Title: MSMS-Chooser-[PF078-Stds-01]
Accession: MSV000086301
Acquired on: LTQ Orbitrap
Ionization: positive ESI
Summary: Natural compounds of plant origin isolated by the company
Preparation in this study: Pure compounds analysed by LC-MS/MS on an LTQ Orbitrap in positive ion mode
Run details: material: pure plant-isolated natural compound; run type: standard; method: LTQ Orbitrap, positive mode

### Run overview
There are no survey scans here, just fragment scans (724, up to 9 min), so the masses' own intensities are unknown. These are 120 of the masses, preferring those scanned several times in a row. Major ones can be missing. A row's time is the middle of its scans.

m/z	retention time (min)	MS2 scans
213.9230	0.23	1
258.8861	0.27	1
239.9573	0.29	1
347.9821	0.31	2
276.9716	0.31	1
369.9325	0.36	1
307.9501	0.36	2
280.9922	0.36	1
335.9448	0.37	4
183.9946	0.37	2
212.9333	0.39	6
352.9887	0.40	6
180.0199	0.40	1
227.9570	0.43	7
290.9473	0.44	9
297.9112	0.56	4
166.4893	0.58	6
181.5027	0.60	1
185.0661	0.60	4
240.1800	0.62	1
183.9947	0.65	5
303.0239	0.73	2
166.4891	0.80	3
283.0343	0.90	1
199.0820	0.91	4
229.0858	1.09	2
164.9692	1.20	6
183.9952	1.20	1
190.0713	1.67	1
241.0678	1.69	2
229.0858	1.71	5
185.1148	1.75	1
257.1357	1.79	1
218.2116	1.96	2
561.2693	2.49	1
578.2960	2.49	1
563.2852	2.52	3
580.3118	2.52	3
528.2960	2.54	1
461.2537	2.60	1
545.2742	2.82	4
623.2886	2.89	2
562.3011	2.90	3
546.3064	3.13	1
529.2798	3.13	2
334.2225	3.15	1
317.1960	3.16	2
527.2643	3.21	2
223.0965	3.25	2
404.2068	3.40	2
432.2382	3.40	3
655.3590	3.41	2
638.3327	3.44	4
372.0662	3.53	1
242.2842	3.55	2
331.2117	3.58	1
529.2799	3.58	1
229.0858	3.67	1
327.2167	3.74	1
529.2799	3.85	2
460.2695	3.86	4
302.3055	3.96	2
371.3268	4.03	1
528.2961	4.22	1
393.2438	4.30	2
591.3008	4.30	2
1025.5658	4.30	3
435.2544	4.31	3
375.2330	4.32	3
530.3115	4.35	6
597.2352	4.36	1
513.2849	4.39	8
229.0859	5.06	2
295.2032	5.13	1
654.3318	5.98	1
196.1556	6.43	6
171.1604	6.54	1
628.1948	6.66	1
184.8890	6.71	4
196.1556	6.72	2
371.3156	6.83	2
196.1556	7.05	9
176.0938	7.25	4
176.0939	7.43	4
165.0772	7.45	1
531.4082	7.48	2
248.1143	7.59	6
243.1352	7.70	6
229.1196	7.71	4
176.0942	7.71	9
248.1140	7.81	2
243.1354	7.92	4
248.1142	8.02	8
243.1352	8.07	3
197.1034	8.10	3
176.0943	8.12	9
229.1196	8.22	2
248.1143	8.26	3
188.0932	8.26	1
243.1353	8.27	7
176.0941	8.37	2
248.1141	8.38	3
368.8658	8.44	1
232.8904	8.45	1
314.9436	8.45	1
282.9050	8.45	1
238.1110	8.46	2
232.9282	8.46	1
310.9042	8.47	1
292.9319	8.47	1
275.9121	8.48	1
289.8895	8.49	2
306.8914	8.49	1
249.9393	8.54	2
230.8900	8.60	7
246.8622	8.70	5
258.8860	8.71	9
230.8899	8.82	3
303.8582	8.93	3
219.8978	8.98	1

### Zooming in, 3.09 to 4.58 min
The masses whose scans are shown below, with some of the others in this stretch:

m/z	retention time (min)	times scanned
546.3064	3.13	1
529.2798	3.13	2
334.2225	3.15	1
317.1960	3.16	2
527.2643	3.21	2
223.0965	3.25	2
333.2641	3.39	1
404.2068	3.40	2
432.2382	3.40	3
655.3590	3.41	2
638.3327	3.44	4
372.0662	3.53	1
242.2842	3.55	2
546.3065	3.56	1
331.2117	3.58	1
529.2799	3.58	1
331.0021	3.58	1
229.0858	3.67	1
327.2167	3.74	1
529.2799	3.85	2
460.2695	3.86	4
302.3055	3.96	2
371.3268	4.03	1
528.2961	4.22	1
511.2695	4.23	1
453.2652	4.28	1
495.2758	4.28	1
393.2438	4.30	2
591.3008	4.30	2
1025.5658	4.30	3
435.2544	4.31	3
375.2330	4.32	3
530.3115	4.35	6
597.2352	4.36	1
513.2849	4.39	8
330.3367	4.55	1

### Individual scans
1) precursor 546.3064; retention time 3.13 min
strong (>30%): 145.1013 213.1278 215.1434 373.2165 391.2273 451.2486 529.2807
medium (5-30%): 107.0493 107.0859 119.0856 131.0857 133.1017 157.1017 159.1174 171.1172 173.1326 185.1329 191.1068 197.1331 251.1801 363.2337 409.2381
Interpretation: Likely formula C30H40O8 ([M+NH4]+, ion C30H44NO8+).
Peak assignments: 107.0493 C7H7O+; 107.0859 C8H11+; 119.0856 C9H11+; 131.0857 C10H11+; 133.1017 C10H13+; 145.1013 C11H13+; 157.1017 C12H13+; 159.1174 C12H15+; 171.1172 C13H15+; 173.1326 C13H17+; 185.1329 C14H17+; 191.1068 C12H15O2+; 197.1331 C15H17+; 213.1278 C15H17O+; 215.1434 C15H19O+; 251.1801 C19H23+; 363.2337 C25H31O2+; 409.2381 C26H33O4+; 451.2486 C28H35O5+; 529.2807 C30H41O8+ loss of NH3
Possible structures for C30H40O8 [M+NH4]+ (probability): 0.07 CC(=O)OC1CC(OC(C)=O)C2(C)C3C(OCC13C)C(O)C1(C)C2CCC2(C)C(c3ccoc3)CC3OC321 (in silico); 0.06 CC(=O)OC1CC(OC(C)=O)C2(C)C3C(OCC13C)C(O)C1(C)C3=C(C)C(c4ccoc4)CC3OCCC12; 0.05 CC(=O)OC1CC(OC(C)=O)C2(C)C3C(OCC13C)C(O)C1(C)C3=CCC(c4ccoc4)C3(C)OCCC12; 0.03 CC(=O)OC1CC(O)C2(C)C3C(OCC13C)C(O)C1(C)C3=CCC(c4ccoc4)C3(C)C(OC(C)=O)CC12; 0.79 other

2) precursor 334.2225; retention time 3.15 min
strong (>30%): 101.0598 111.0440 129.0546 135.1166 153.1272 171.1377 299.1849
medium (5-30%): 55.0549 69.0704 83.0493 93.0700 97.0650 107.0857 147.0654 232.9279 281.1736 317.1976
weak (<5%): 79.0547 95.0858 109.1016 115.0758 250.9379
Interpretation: Likely formula C16H28O6 ([M+NH4]+, ion C16H32NO6+).
Peak assignments: 55.0549 C4H7+; 69.0704 C5H9+; 83.0493 C5H7O+; 93.0700 C7H9+; 95.0858 C7H11+; 97.0650 C6H9O+; 101.0598 C5H9O2+; 107.0857 C8H11+; 109.1016 C8H13+; 111.0440 C6H7O2+; 129.0546 C6H9O3+; 135.1166 C10H15+; 147.0654 C6H11O4+; 153.1272 C10H17O+; 171.1377 C10H19O2+; 281.1736 C16H25O4+ loss of 2 H2O + NH3; 299.1849 C16H27O5+ loss of H2O + NH3; 317.1976 C16H29O6+ loss of NH3
Possible structures for C16H28O6 [M+NH4]+ (probability): 0.17 O=C(O)CCCCCCCCCOC(=O)CCCCC(=O)O (in silico); 0.83 other

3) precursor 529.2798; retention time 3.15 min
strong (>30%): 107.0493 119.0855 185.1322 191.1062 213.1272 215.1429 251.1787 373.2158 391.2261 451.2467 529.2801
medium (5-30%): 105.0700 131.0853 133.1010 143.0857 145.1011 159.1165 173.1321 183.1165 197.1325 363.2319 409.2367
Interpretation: Comes out with scan 1, and together they fit one molecule, C30H40O8, as [M+NH4]+ there and [M+H]+ here. That would make the ion C30H41O8+.
Peak assignments: 105.0700 C8H9+; 107.0493 C7H7O+; 119.0855 C9H11+; 131.0853 C10H11+; 133.1010 C10H13+; 143.0857 C11H11+; 145.1011 C11H13+; 159.1165 C12H15+; 173.1321 C13H17+; 183.1165 C14H15+; 185.1322 C14H17+; 191.1062 C12H15O2+; 197.1325 C15H17+; 213.1272 C15H17O+; 215.1429 C15H19O+; 251.1787 C19H23+; 363.2319 C25H31O2+; 391.2261 C26H31O3+; 409.2367 C26H33O4+; 451.2467 C28H35O5+ loss of C2H6O3; 529.2801 C30H41O8+ (precursor)

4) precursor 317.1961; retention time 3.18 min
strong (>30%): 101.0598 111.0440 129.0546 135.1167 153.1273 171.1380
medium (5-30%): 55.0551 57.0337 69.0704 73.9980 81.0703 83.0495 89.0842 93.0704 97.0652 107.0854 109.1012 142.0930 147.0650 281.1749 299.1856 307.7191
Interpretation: Comes out with scan 2, and together they fit one molecule, C16H28O6, as [M+NH4]+ there and [M+H]+ here. The ion is then C16H29O6+.
Peak assignments: 55.0551 C4H7+; 57.0337 C3H5O+; 69.0704 C5H9+; 81.0703 C6H9+; 83.0495 C5H7O+; 93.0704 C7H9+; 97.0652 C6H9O+; 101.0598 C5H9O2+; 107.0854 C8H11+; 109.1012 C8H13+; 111.0440 C6H7O2+; 129.0546 C6H9O3+; 135.1167 C10H15+; 147.0650 C6H11O4+; 153.1273 C10H17O+; 171.1380 C10H19O2+; 281.1749 C16H25O4+ loss of 2 H2O; 299.1856 C16H27O5+ loss of H2O

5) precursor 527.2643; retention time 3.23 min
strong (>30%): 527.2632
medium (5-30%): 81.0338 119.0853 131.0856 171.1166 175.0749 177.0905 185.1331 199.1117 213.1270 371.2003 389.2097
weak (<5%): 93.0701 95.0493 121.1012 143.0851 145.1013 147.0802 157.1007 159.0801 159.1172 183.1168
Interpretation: Tentative composition C30H39O8+.
Peak assignments: 81.0338 C5H5O+; 93.0701 C7H9+; 95.0493 C6H7O+; 119.0853 C9H11+; 121.1012 C9H13+; 131.0856 C10H11+; 143.0851 C11H11+; 145.1013 C11H13+; 147.0802 C10H11O+; 157.1007 C12H13+; 159.0801 C11H11O+; 159.1172 C12H15+; 171.1166 C13H15+; 175.0749 C11H11O2+; 177.0905 C11H13O2+; 183.1168 C14H15+; 185.1331 C14H17+; 199.1117 C14H15O+; 213.1270 C15H17O+; 389.2097 C26H29O3+; 527.2632 C30H39O8+ (precursor)
Possible structures for C30H38O8 [M+H]+ (probability): 0.20 Surenin, CC(=O)OC1C2C(C)(C)OC(=O)C=CC2(C)C2CCC3(C)C(c4ccoc4)CC4OC43C2(C)C1OC(C)=O; 0.08 CC(=O)OC1C2C(C)(C)C(=O)C=CC2(C)C2CC(O)C3(C)C(c4ccoc4)CC4OC43C2(C)C1OC(C)=O; 0.07 CC(=O)OC1OC(=O)C=C1C1CC(=O)C2C1(C)CCC1C3(C)C=CC(=O)C(C)(C)C3CC(OC(C)=O)C12C; 0.05 CC(=O)OC1C2C(C)(C)C(=O)C=CC2(C)C2C(O)CC3(C)C(c4ccoc4)CC4OC43C2(C)C1OC(C)=O; 0.60 other

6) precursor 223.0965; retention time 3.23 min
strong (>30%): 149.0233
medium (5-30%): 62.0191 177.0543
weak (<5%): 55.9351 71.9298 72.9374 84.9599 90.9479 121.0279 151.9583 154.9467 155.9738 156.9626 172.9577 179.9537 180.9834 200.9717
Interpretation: Diethyl phthalate, CCOC(=O)c1ccccc1C(=O)OCC; C12H14O4, [M+H]+. No standard was run. Likely class: Benzene and substituted derivatives.
Peak assignments: 149.0233 C8H5O3+ loss of C4H10O; 177.0543 C10H9O3+ loss of C2H6O
Possible structures for C12H14O4 [M+H]+ (probability): 0.90 Diethyl phthalate, CCOC(=O)c1ccccc1C(=O)OCC; 0.05 3,3-diethoxy-2-benzofuran-1-one, CCOC1(OCC)OC(=O)c2ccccc21; 0.05 other

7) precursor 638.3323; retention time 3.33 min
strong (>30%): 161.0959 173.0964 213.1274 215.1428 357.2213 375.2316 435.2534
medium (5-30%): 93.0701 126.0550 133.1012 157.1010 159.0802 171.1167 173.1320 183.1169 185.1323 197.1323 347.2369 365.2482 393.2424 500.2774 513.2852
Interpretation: Mass differences fit C8H13NO5 to 435.2534. Low-mass fragments fit 173.1320 C13H17+, 171.1167 C13H15+, 157.1010 C12H13+, 133.1012 C10H13+, 93.0701 C7H9+. Ranked ion formulas (unconfirmed): C36H48NO9+, score 0.13. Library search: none.

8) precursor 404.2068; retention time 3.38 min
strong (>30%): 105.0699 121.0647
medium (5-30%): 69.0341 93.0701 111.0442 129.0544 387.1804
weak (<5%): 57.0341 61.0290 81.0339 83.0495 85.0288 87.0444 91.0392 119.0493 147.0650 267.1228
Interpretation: Likely formula C22H26O6 ([M+NH4]+, ion C22H30NO6+).
Peak assignments: 69.0341 C4H5O+; 83.0495 C5H7O+; 85.0288 C4H5O2+; 93.0701 C7H9+; 105.0699 C8H9+; 111.0442 C6H7O2+; 121.0647 C8H9O+; 129.0544 C6H9O3+; 147.0650 C6H11O4+; 267.1228 C14H19O5+; 387.1804 C22H27O6+ loss of NH3
Possible structures for C22H26O6 [M+NH4]+ (probability): 0.47 Cc1ccc(C2OC3COC(c4ccc(C)cc4)OC3C(C(O)CO)O2)cc1; 0.09 Cc1ccc(C2OCC(C(O)C(O)C3COC(c4ccc(C)cc4)O3)O2)cc1; 0.04 Cc1ccccc1C1OC2COC(c3ccccc3C)OC2C(C(O)CO)O1; 0.03 Cc1ccc(C2OCC(C3OC(c4ccc(C)cc4)OC3C(O)CO)O2)cc1; 0.37 other

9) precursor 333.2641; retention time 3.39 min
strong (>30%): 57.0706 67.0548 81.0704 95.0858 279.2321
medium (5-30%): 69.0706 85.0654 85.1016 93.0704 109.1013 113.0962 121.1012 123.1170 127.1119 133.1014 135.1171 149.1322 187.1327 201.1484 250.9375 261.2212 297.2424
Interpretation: Likely formula C18H36O5 ([M+H]+, ion C18H37O5+).
Peak assignments: 57.0706 C4H9+; 67.0548 C5H7+; 69.0706 C5H9+; 81.0704 C6H9+; 85.0654 C5H9O+; 85.1016 C6H13+; 93.0704 C7H9+; 95.0858 C7H11+; 109.1013 C8H13+; 113.0962 C7H13O+; 121.1012 C9H13+; 123.1170 C9H15+; 127.1119 C8H15O+; 133.1014 C10H13+; 135.1171 C10H15+; 149.1322 C11H17+; 187.1327 C10H19O3+; 201.1484 C11H21O3+; 261.2212 C18H29O+; 279.2321 C18H31O2+ loss of 3 H2O; 297.2424 C18H33O3+ loss of 2 H2O
Possible structures for C18H36O5 [M+H]+ (probability): 0.05 CCCCCC(O)C(O)CC(O)CCCCCCCCC(=O)O (in silico); 0.04 9,10,13-trihydroxystearic acid, CCCCCC(O)CCC(O)C(O)CCCCCCCC(=O)O; 0.03 9,12,13-trihydroxyoctadecanoic acid, CCCCCC(O)C(O)CCC(O)CCCCCCCC(=O)O (in silico); 0.88 other

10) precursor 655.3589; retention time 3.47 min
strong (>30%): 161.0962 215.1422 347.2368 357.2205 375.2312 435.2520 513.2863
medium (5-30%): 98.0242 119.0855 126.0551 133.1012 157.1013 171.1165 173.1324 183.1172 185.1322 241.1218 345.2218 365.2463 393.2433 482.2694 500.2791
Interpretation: Low-mass fragments fit 173.1324 C13H17+, 171.1165 C13H15+, 157.1013 C12H13+, 133.1012 C10H13+, 119.0855 C9H11+, 98.0242 C4H4NO2+. Ranked ion formulas (unconfirmed): C36H51N2O9+, score 0.24. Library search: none.

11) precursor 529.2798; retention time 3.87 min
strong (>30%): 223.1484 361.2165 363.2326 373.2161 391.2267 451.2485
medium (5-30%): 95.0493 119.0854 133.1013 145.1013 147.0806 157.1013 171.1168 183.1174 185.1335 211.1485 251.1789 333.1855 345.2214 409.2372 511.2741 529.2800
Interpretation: Likely formula C30H40O8 ([M+H]+, ion C30H41O8+).
Peak assignments: 95.0493 C6H7O+; 119.0854 C9H11+; 133.1013 C10H13+; 145.1013 C11H13+; 147.0806 C10H11O+; 157.1013 C12H13+; 171.1168 C13H15+; 183.1174 C14H15+; 185.1335 C14H17+; 211.1485 C16H19+; 223.1484 C17H19+; 251.1789 C19H23+; 333.1855 C23H25O2+; 345.2214 C25H29O+; 361.2165 C25H29O2+; 363.2326 C25H31O2+; 391.2267 C26H31O3+; 409.2372 C26H33O4+; 451.2485 C28H35O5+ loss of C2H6O3; 529.2800 C30H41O8+ (precursor)

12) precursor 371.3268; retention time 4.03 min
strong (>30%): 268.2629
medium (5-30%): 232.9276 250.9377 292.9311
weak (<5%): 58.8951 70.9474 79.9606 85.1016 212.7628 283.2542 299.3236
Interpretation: Tentative composition C21H43N2O3+.
Peak assignments: 85.1016 C6H13+; 268.2629 C17H34NO+

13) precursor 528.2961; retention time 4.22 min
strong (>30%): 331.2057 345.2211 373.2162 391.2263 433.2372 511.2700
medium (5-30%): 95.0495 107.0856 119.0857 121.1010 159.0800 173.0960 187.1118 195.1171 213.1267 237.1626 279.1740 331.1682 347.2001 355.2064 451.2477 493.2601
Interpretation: Tentative composition C30H42NO7+.
Peak assignments: 95.0495 C6H7O+; 107.0856 C8H11+; 119.0857 C9H11+; 121.1010 C9H13+; 159.0800 C11H11O+; 173.0960 C12H13O+; 187.1118 C13H15O+; 195.1171 C15H15+; 213.1267 C15H17O+; 237.1626 C18H21+; 279.1740 C20H23O+; 331.2057 C24H27O+; 345.2211 C25H29O+; 347.2001 C24H27O2+; 391.2263 C26H31O3+; 433.2372 C28H33O4+; 451.2477 C28H35O5+ loss of C2H7NO2; 493.2601 C30H37O6+ loss of H2O + NH3; 511.2700 C30H39O7+ loss of NH3

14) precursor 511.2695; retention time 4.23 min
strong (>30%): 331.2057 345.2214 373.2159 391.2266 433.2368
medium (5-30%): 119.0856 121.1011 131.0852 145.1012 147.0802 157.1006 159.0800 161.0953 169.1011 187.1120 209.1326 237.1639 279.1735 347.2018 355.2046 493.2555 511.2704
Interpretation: The ion is C30H39O7+.
Peak assignments: 119.0856 C9H11+; 121.1011 C9H13+; 131.0852 C10H11+; 145.1012 C11H13+; 147.0802 C10H11O+; 157.1006 C12H13+; 159.0800 C11H11O+; 161.0953 C11H13O+; 169.1011 C13H13+; 187.1120 C13H15O+; 209.1326 C16H17+; 237.1639 C18H21+; 279.1735 C20H23O+; 331.2057 C24H27O+; 345.2214 C25H29O+; 347.2018 C24H27O2+; 373.2159 C26H29O2+; 391.2266 C26H31O3+; 433.2368 C28H33O4+ loss of C2H6O3; 493.2555 C30H37O6+ loss of H2O; 511.2704 C30H39O7+ (precursor)
Possible structures (probability): 0.18 CC(=O)OC1C=CC2(C)C(CC(OC(C)=O)C3(C)C4=CC(=O)OC(c5ccoc5)C4(C)CCC23)C1(C)C as [M+H]+; 0.05 CC(=O)OC1CC(O)C2(C)C3C(OCC13C)C(O)C1(C)C3=CCC(c4ccoc4)C3(C)C(OC(C)=O)CC12 as [M+H-H2O]+; 0.77 other

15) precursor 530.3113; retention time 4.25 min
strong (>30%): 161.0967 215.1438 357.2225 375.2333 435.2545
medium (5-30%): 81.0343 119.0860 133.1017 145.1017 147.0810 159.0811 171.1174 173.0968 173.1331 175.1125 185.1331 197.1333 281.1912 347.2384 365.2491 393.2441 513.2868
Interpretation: Likely formula C30H40O7 ([M+NH4]+, ion C30H44NO7+).
Peak assignments: 81.0343 C5H5O+; 119.0860 C9H11+; 133.1017 C10H13+; 145.1017 C11H13+; 147.0810 C10H11O+; 159.0811 C11H11O+; 161.0967 C11H13O+; 171.1174 C13H15+; 173.0968 C12H13O+; 173.1331 C13H17+; 175.1125 C12H15O+; 185.1331 C14H17+; 197.1333 C15H17+; 215.1438 C15H19O+; 281.1912 C20H25O+; 347.2384 C25H31O+; 365.2491 C25H33O2+; 393.2441 C26H33O3+; 435.2545 C28H35O4+; 513.2868 C30H41O7+ loss of NH3
Possible structures for C30H40O7 [M+NH4]+ (probability): 0.10 1,3-diacetylvilasinin, CC(=O)OC1CC(OC(C)=O)C2(C)C3C(OCC13C)C(O)C1(C)C3=CCC(c4ccoc4)C3(C)CCC12; 0.90 other

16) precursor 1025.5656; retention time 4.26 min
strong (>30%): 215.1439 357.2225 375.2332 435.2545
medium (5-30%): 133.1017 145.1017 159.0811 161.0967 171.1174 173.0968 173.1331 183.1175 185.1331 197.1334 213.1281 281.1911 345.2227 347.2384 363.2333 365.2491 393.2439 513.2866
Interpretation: Elutes with scan 15, and together they fit one molecule, C30H40O7, as [M+NH4]+ there and [2M+H]+ here. That would make the ion C60H81O14+.
Peak assignments: 133.1017 C10H13+; 145.1017 C11H13+; 159.0811 C11H11O+; 161.0967 C11H13O+; 171.1174 C13H15+; 173.0968 C12H13O+; 173.1331 C13H17+; 183.1175 C14H15+; 185.1331 C14H17+; 197.1334 C15H17+; 213.1281 C15H17O+; 215.1439 C15H19O+; 281.1911 C20H25O+; 345.2227 C25H29O+; 347.2384 C25H31O+; 357.2225 C26H29O+; 363.2333 C25H31O2+; 365.2491 C25H33O2+; 375.2332 C26H31O2+; 393.2439 C26H33O3+; 435.2545 C28H35O4+; 513.2866 C30H41O7+

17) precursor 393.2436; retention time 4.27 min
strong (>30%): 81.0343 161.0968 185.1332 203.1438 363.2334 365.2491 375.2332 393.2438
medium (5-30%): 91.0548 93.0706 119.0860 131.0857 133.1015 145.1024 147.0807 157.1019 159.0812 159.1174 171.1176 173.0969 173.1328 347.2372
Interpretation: The ion is C26H33O3+.
Peak assignments: 81.0343 C5H5O+; 91.0548 C7H7+; 93.0706 C7H9+; 119.0860 C9H11+; 131.0857 C10H11+; 133.1015 C10H13+; 147.0807 C10H11O+; 157.1019 C12H13+; 159.0812 C11H11O+; 159.1174 C12H15+; 161.0968 C11H13O+; 171.1176 C13H15+; 173.0969 C12H13O+; 173.1328 C13H17+; 185.1332 C14H17+; 203.1438 C14H19O+; 347.2372 C25H31O+ loss of CH2O2; 363.2334 C25H31O2+ loss of CH2O; 365.2491 C25H33O2+ loss of CO; 375.2332 C26H31O2+ loss of H2O; 393.2438 C26H33O3+ (precursor)

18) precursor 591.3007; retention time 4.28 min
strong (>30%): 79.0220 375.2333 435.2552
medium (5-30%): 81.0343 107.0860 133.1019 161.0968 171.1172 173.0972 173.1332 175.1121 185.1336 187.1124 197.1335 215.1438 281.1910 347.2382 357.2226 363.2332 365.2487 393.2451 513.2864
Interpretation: Low-mass fragments fit 173.1332 C13H17+, 171.1172 C13H15+, 133.1019 C10H13+, 107.0860 C8H11+, 81.0343 C5H5O+. No confident formula. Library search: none.

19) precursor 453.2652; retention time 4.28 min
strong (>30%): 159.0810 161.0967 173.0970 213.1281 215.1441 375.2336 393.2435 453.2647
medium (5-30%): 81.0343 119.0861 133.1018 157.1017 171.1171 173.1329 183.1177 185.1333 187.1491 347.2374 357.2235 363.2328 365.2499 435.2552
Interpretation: Tentative composition C28H37O5+.
Peak assignments: 81.0343 C5H5O+; 119.0861 C9H11+; 133.1018 C10H13+; 157.1017 C12H13+; 159.0810 C11H11O+; 161.0967 C11H13O+; 171.1171 C13H15+; 173.0970 C12H13O+; 173.1329 C13H17+; 183.1177 C14H15+; 185.1333 C14H17+; 187.1491 C14H19+; 213.1281 C15H17O+; 215.1441 C15H19O+; 347.2374 C25H31O+; 357.2235 C26H29O+; 363.2328 C25H31O2+ loss of C3H6O3; 375.2336 C26H31O2+ loss of C2H6O3; 393.2435 C26H33O3+ loss of C2H4O2; 435.2552 C28H35O4+ loss of H2O; 453.2647 C28H37O5+ (precursor)
Possible structures for C28H36O5 [M+H]+ (probability): 0.22 Nimonol, CC(=O)OC1C(O)C2C(C)(C)C(=O)C=CC2(C)C2CCC3(C)C(=CCC3c3ccoc3)C12C; 0.09 CC(=O)OC1C2C(C)(C)C(=O)C=CC2(C)C2CCC3(C)C(c4ccoc4)CC4OC1C2(C)C43; 0.05 CC(=O)OC1C2C(C)(C)C(=O)C=CC2(C)C2CCC3(C)C(=CCC3c3ccco3)C2(C)C1O; 0.04 CC(=O)OC1C2C(C)(C)C(=O)C=CC2(C)C2CCC3(C)C(=CCC3c3ccoc3)C2(C)C1O; 0.60 other

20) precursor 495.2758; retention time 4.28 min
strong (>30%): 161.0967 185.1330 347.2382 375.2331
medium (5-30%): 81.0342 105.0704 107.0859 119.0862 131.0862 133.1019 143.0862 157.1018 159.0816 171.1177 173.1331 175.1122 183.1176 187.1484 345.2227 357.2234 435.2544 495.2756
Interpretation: Elutes with scan 15, and together they fit one molecule, C30H40O7, as [M+NH4]+ there and [M+H-H2O]+ here. So this ion is probably C30H39O6+.
Peak assignments: 81.0342 C5H5O+; 105.0704 C8H9+; 107.0859 C8H11+; 119.0862 C9H11+; 131.0862 C10H11+; 133.1019 C10H13+; 143.0862 C11H11+; 157.1018 C12H13+; 161.0967 C11H13O+; 171.1177 C13H15+; 173.1331 C13H17+; 175.1122 C12H15O+; 183.1176 C14H15+; 185.1330 C14H17+; 187.1484 C14H19+; 345.2227 C25H29O+; 347.2382 C25H31O+; 357.2234 C26H29O+; 375.2331 C26H31O2+; 435.2544 C28H35O4+ loss of C2H4O2; 495.2756 C30H39O6+ (precursor)
Possible structures for C30H38O6 [M+H]+ (probability): 0.20 Dysobinin, CC(=O)OC1C2C(C)(C)C(=O)C=CC2(C)C2CCC3(C)C(=CCC3c3ccoc3)C2(C)C1OC(C)=O; 0.05 CC(=O)OC1CC2(C)C(=CCC2c2ccoc2)C2(C)C(OC(C)=O)CC3C(C)(C)C(=O)C=CC3(C)C12; 0.75 other

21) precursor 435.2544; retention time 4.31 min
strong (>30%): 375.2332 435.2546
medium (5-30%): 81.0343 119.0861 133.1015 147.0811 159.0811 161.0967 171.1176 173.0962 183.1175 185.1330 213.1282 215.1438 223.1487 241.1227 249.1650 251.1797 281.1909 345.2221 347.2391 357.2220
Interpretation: The ion is C28H35O4+.
Peak assignments: 81.0343 C5H5O+; 119.0861 C9H11+; 133.1015 C10H13+; 147.0811 C10H11O+; 159.0811 C11H11O+; 161.0967 C11H13O+; 171.1176 C13H15+; 173.0962 C12H13O+; 183.1175 C14H15+; 185.1330 C14H17+; 213.1282 C15H17O+; 215.1438 C15H19O+; 223.1487 C17H19+; 241.1227 C16H17O2+; 249.1650 C19H21+; 251.1797 C19H23+; 281.1909 C20H25O+; 345.2221 C25H29O+ loss of C3H6O3; 347.2391 C25H31O+ loss of C3H4O3; 357.2220 C26H29O+ loss of C2H6O3; 375.2332 C26H31O2+ loss of C2H4O2; 435.2546 C28H35O4+ (precursor)

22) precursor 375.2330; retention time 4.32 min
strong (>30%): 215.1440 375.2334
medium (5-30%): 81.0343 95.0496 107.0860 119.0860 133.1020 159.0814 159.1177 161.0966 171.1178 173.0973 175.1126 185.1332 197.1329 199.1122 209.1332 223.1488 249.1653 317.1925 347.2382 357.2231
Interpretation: Tentative composition C26H31O2+. Another ion of the same compound would help confirm this.
Peak assignments: 81.0343 C5H5O+; 95.0496 C6H7O+; 107.0860 C8H11+; 119.0860 C9H11+; 133.1020 C10H13+; 159.0814 C11H11O+; 159.1177 C12H15+; 161.0966 C11H13O+; 171.1178 C13H15+; 175.1126 C12H15O+; 185.1332 C14H17+; 197.1329 C15H17+; 199.1122 C14H15O+; 209.1332 C16H17+; 215.1440 C15H19O+; 223.1488 C17H19+; 249.1653 C19H21+; 347.2382 C25H31O+ loss of CO; 357.2231 C26H29O+ loss of H2O; 375.2334 C26H31O2+ (precursor)

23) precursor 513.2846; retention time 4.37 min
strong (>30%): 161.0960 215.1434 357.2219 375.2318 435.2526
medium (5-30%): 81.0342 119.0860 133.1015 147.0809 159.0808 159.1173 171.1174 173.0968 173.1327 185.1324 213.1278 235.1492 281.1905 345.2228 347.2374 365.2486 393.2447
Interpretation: Elutes with scan 15, and the two masses fit one molecule, C30H40O7, as [M+NH4]+ there and [M+H]+ here. That would make the ion C30H41O7+.
Peak assignments: 81.0342 C5H5O+; 119.0860 C9H11+; 133.1015 C10H13+; 147.0809 C10H11O+; 159.0808 C11H11O+; 159.1173 C12H15+; 161.0960 C11H13O+; 171.1174 C13H15+; 173.0968 C12H13O+; 173.1327 C13H17+; 185.1324 C14H17+; 213.1278 C15H17O+; 215.1434 C15H19O+; 235.1492 C18H19+; 281.1905 C20H25O+; 345.2228 C25H29O+; 347.2374 C25H31O+; 365.2486 C25H33O2+; 375.2318 C26H31O2+; 393.2447 C26H33O3+; 435.2526 C28H35O4+ loss of C2H6O3

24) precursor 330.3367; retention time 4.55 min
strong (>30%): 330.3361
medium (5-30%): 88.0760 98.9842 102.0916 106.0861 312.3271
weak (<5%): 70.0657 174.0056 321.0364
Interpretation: Tentative composition C20H44NO2+. A better scan would help confirm this.
Peak assignments: 70.0657 C4H8N+; 88.0760 C4H10NO+; 102.0916 C5H12NO+; 106.0861 C4H12NO2+; 312.3271 C20H42NO+ loss of H2O; 330.3361 C20H44NO2+ (precursor)
Possible structures (probability): 0.14 2-[hexadecyl(2-hydroxyethyl)amino]ethanol, CCCCCCCCCCCCCCCCN(CCO)CCO as [M+H]+; 0.04 eicosanoate, CCCCCCCCCCCCCCCCCCCC(=O)O as [M+NH4]+; 0.82 other

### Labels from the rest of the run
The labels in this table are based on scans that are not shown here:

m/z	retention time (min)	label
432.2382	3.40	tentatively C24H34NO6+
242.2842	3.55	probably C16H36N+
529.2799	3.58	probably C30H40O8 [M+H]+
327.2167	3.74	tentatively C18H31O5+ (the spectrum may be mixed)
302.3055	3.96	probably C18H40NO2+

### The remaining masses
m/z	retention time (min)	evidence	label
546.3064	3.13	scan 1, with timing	probably [M+NH4]+ of the molecule that gives 529.2798 (C30H40O8)
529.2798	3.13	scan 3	probably C30H40O8 [M+H]+
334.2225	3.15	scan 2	probably C16H28O6 [M+NH4]+
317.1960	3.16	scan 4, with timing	probably [M+H]+ of the molecule that gives 334.2225 (C16H28O6)
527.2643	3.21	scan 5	tentatively C30H39O8+
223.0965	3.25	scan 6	Diethyl phthalate, C12H14O4 [M+H]+, usually a lab contaminant
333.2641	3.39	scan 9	probably C18H36O5 [M+H]+
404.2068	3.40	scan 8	probably C22H26O6 [M+NH4]+
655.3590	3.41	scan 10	no label
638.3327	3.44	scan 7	no label
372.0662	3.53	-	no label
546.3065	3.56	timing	probably [M+NH4]+ of the molecule that gives 529.2799 (C30H40O8)
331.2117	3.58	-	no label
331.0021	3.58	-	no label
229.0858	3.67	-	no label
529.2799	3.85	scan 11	probably C30H40O8 [M+H]+
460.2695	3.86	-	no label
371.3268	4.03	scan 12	tentatively C21H43N2O3+
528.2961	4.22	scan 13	tentatively C30H42NO7+
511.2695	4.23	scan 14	C30H39O7+
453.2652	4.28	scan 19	tentatively C28H37O5+
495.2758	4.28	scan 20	tentatively C30H39O6+
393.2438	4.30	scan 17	C26H33O3+
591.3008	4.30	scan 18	no label
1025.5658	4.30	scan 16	tentatively C60H81O14+
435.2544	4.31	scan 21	C28H35O4+
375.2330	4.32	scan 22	tentatively C26H31O2+
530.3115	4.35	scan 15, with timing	probably [M+NH4]+ of the molecule that gives 513.2849 (C30H40O7)
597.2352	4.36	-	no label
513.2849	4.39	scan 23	probably C30H40O7 [M+H]+
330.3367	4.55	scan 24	tentatively C20H44NO2+

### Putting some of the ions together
- At 3.13 min, 2 masses probably come from one molecule, C30H40O8: 529.2798 [M+H]+ and 546.3064 [M+NH4]+.
- At 3.15 min, 2 masses probably come from one molecule, C16H28O6: 334.2225 [M+NH4]+ and 317.1960 [M+H]+.
- At 3.58 min, 2 masses probably come from one molecule, C30H40O8: 529.2799 [M+H]+ and 546.3065 [M+NH4]+.
- At 4.39 min, 2 masses probably come from one molecule, C30H40O7: 513.2849 [M+H]+ and 530.3115 [M+NH4]+.